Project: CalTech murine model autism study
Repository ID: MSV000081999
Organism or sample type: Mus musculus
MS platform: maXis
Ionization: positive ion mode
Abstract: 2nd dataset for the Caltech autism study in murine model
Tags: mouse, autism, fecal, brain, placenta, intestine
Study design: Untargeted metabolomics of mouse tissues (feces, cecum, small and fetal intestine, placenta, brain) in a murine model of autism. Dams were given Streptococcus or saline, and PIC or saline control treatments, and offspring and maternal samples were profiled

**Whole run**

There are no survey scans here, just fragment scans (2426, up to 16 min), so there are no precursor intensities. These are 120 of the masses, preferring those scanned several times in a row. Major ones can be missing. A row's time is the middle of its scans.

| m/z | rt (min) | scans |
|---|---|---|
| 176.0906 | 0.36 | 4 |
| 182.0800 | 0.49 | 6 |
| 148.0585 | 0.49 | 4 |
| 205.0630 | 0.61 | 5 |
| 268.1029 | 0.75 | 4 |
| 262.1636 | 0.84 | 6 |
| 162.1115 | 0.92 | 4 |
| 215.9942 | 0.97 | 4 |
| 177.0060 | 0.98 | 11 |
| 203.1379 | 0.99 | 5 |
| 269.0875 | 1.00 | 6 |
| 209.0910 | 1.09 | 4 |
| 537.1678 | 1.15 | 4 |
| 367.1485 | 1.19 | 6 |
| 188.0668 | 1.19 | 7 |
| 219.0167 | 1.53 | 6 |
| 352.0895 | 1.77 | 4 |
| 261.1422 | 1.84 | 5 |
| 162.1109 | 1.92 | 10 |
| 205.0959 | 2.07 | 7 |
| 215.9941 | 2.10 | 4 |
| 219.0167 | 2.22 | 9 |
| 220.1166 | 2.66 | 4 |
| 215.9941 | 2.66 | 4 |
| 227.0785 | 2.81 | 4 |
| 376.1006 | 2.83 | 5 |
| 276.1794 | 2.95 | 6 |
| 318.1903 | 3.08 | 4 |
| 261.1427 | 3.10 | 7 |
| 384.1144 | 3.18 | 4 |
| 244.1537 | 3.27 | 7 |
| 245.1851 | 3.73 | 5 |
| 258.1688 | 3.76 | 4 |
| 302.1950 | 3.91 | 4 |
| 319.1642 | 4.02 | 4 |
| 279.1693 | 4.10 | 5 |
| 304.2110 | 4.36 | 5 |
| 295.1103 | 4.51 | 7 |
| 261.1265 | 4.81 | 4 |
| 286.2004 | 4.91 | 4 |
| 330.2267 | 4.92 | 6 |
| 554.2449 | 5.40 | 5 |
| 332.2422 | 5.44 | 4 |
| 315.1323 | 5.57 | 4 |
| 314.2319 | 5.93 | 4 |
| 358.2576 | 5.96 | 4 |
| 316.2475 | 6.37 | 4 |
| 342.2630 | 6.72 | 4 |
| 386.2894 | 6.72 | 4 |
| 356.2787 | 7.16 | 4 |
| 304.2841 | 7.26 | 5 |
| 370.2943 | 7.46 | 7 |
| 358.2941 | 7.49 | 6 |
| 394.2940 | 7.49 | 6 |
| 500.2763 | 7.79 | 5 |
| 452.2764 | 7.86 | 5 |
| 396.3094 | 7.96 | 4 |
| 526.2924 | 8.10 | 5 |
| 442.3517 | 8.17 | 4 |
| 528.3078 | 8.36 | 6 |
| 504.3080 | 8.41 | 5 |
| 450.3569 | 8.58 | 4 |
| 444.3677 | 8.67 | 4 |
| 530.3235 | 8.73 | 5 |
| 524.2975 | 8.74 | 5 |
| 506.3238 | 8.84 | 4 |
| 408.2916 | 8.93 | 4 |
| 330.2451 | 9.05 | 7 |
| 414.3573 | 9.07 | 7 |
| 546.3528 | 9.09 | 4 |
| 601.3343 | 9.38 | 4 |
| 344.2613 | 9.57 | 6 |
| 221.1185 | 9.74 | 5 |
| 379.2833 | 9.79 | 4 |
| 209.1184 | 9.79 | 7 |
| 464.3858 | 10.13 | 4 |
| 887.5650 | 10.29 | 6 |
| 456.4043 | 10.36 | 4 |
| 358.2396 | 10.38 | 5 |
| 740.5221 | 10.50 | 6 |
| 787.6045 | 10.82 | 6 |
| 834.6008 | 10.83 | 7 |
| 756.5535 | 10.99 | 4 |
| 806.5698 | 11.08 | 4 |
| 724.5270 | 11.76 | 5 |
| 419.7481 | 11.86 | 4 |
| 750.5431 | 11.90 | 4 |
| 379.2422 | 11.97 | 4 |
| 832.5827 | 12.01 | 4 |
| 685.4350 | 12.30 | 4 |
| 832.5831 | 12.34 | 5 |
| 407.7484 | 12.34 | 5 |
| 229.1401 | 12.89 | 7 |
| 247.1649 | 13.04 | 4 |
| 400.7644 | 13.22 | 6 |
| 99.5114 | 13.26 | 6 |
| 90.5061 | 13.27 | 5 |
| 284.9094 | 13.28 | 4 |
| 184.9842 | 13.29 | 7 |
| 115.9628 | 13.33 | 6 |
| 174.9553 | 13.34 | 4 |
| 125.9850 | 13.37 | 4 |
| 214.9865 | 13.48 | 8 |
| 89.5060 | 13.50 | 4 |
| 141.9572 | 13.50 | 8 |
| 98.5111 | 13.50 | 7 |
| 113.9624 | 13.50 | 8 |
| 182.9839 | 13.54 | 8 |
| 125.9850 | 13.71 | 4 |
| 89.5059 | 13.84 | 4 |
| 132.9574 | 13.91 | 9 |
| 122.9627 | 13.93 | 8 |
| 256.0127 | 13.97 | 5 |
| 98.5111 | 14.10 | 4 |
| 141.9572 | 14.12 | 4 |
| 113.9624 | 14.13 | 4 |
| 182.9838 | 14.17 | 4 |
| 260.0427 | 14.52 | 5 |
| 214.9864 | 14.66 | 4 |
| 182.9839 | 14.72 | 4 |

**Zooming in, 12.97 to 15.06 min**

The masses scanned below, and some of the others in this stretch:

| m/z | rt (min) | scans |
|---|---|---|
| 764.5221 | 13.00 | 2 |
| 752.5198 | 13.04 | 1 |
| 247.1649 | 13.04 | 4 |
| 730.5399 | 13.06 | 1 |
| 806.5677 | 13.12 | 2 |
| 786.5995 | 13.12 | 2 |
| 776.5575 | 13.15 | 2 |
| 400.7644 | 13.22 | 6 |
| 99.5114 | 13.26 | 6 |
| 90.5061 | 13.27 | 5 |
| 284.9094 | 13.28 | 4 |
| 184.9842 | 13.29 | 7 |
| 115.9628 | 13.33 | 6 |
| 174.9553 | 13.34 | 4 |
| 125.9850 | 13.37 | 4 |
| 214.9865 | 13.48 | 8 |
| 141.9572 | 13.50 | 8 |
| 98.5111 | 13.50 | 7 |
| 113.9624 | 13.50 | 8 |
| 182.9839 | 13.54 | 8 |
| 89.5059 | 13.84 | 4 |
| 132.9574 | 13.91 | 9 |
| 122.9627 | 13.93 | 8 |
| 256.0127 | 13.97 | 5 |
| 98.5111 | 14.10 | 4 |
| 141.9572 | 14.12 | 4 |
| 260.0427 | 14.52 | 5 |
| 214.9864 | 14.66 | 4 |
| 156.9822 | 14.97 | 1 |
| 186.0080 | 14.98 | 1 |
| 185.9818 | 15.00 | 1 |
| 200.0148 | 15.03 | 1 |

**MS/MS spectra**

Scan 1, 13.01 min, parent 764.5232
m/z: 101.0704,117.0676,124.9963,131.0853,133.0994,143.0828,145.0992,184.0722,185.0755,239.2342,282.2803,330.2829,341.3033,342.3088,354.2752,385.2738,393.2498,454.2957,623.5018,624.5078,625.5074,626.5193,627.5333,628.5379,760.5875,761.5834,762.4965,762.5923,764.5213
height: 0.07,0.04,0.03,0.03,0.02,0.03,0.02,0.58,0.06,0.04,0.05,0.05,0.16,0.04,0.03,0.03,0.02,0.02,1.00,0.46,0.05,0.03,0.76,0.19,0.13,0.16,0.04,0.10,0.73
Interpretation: Composition C43H75NO8P+; not identified further. (p = 0.99). Likely class: Glycerophospholipids.
Peaks: 184.0722 C5H15NO4P+; 341.3033 C21H41O3+; 623.5018 C41H67O4+ (C2H8NO4P lost); 627.5333 C41H71O4+ (C2H4NO4P lost); 764.5213 precursor

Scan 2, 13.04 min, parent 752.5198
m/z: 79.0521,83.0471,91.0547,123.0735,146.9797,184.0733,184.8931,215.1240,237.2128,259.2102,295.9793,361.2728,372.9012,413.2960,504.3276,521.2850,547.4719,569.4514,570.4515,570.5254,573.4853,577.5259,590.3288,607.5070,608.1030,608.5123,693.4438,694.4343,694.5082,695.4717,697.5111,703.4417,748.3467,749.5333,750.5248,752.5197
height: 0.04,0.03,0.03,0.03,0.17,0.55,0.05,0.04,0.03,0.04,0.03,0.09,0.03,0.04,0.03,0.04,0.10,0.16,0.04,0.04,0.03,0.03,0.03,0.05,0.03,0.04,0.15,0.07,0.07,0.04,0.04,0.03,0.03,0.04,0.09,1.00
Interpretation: Composition C40H76NNaO8P+; not identified further. Another ion of the same compound would help confirm this. (p = 0.98).
Peaks: 83.0471 C3H8NaO+; 91.0547 C7H7+; 146.9797 C2H5NaO4P+; 215.1240 C9H20NaO4+; 361.2728 C23H37O3+; 693.4438 C37H67NaO8P+ (C3H9N lost); 694.4343 C36H66NNaO8P+ (C4H10 lost); 752.5197 precursor

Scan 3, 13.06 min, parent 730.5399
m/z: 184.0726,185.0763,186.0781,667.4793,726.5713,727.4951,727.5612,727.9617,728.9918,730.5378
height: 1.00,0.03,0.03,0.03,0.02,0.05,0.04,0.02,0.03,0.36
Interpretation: Lipid: PC 32:2 (C40H76NO8P, [M+H]+).
Peaks: 184.0726 C5H15NO4P+; 730.5378 precursor

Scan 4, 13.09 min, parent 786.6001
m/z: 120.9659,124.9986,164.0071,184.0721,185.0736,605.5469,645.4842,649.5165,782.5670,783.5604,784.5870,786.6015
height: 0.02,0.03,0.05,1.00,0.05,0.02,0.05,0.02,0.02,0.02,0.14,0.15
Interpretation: Level 3: PC 36:2 | C44H84NO8P | [M+H]+.
Peaks: 184.0721 C5H15NO4P+; 645.4842 C36H70O7P+ (C8H15NO lost); 786.6015 precursor

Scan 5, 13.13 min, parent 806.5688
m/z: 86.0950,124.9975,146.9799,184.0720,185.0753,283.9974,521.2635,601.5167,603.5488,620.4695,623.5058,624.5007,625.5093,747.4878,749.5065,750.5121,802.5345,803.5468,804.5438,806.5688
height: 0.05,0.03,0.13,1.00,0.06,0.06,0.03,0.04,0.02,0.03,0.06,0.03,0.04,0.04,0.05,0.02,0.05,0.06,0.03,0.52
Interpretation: C46H81NO8P+; most likely C46H80NO8P as [M+H]+. No structure assigned. (p = 0.92).
Peaks: 86.0950 C5H12N+; 184.0720 C5H15NO4P+; 601.5167 C39H69O4+; 747.4878 C43H72O8P+ (C3H9N lost); 749.5065 C43H74O8P+ (C3H7N lost); 806.5688 precursor

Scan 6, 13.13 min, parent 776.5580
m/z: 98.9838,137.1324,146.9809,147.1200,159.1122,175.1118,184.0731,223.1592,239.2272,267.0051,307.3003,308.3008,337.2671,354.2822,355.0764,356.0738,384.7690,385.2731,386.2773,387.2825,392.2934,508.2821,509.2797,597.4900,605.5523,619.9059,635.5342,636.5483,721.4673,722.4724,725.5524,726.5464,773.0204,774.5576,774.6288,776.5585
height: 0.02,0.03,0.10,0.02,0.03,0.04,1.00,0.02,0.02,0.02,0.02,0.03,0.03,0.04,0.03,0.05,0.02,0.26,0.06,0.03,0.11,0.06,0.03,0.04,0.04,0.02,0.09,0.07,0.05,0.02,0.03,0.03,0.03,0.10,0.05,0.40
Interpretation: Composition C45H79NO7P+; not identified further. (p = 1.00). Likely class: Glycerophospholipids.
Peaks: 184.0731 C5H15NO4P+; 385.2731 C25H37O3+; 392.2934 C27H38NO+; 508.2821 C27H43NO6P+; 776.5585 precursor

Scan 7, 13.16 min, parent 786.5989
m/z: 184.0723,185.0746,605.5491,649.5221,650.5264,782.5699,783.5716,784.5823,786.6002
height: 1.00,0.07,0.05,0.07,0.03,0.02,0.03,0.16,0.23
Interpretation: Fragments are those of a phosphatidylcholine. Mass fits PC 36:2, C44H84NO8P, as [M+H]+. Only the total of carbons and double bonds is known.
Peaks: 184.0723 C5H15NO4P+; 786.6002 precursor

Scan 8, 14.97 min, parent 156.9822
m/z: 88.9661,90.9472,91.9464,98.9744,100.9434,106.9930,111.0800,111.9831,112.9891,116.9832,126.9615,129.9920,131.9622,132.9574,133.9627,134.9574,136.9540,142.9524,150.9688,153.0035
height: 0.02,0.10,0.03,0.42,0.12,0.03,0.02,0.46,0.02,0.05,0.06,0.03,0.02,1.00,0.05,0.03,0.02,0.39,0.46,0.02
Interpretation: Reads as inorganic or metal-containing ion. (p = 0.80)

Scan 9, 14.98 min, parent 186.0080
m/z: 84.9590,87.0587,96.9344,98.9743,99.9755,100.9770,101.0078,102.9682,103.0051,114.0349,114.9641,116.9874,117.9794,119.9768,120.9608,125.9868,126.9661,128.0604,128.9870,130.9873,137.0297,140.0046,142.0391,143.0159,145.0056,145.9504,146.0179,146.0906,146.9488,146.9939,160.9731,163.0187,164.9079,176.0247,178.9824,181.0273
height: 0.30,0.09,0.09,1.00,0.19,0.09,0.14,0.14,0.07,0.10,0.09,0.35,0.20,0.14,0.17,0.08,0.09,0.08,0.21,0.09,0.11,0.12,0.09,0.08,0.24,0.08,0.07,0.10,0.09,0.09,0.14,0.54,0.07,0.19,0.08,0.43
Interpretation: Reads as calcium adduct ion (CaC6H7N2ONa+). A better scan would help confirm this. (p = 0.88)

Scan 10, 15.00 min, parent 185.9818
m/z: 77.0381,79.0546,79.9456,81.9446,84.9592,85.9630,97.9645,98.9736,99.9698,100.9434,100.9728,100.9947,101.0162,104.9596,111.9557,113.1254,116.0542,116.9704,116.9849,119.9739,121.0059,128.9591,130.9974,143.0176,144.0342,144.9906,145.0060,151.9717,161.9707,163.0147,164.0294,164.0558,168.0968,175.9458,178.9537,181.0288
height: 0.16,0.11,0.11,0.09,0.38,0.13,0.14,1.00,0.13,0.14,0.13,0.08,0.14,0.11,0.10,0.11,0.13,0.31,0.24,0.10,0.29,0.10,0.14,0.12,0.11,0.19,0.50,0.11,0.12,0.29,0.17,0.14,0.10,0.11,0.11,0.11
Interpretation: Formula: undetermined. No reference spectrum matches.

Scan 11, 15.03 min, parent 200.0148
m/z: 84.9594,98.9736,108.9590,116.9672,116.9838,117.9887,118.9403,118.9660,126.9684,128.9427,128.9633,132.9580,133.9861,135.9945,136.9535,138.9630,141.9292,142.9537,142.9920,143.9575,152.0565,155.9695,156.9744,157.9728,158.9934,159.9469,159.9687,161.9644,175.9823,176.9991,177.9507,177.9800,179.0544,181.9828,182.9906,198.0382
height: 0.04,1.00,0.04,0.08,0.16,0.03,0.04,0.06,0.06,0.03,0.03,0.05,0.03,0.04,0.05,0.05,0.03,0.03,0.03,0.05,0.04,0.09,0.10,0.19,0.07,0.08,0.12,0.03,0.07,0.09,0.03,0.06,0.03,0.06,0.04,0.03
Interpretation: Reads as inorganic or metal-containing ion. A better scan would help confirm this. (p = 0.78)

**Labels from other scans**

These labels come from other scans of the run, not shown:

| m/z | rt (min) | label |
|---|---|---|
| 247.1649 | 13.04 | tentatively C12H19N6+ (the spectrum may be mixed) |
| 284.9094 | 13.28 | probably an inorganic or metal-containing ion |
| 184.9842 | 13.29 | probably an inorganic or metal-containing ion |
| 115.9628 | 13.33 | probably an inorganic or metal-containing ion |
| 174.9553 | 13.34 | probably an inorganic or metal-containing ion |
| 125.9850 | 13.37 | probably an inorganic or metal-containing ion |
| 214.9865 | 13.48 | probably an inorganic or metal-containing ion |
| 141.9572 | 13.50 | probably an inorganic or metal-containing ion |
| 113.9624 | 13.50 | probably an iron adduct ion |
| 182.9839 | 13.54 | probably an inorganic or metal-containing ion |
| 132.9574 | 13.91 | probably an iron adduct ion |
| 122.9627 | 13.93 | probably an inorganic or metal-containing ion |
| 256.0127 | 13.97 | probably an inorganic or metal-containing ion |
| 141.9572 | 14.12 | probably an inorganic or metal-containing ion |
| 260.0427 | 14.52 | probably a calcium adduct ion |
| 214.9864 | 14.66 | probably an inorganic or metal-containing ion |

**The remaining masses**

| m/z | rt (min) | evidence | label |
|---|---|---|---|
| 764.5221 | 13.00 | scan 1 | C43H75NO8P+ |
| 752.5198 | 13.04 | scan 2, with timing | probably [M+Na]+ of the molecule that gives 730.5399 (PC 32:2) |
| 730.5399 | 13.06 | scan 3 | PC 32:2, C40H76NO8P [M+H]+ |
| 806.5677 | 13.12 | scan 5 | probably C46H80NO8P [M+H]+ |
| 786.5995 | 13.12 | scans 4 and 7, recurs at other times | PC 36:2, C44H84NO8P [M+H]+ (perhaps background, or a peak's tail) |
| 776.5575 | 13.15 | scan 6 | C45H79NO7P+ |
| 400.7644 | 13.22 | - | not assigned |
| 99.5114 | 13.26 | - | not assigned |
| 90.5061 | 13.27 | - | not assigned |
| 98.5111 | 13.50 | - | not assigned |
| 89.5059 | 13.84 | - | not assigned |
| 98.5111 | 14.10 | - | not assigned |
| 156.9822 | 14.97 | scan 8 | probably an inorganic or metal-containing ion |
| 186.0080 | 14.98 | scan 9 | probably a calcium adduct ion |
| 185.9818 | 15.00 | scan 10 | not assigned |
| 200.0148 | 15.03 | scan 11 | probably an inorganic or metal-containing ion |

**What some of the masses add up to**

- At 13.06 min, 2 masses probably come from one molecule, PC 32:2 (C40H76NO8P): 730.5399 [M+H]+ and 752.5198 [M+Na]+.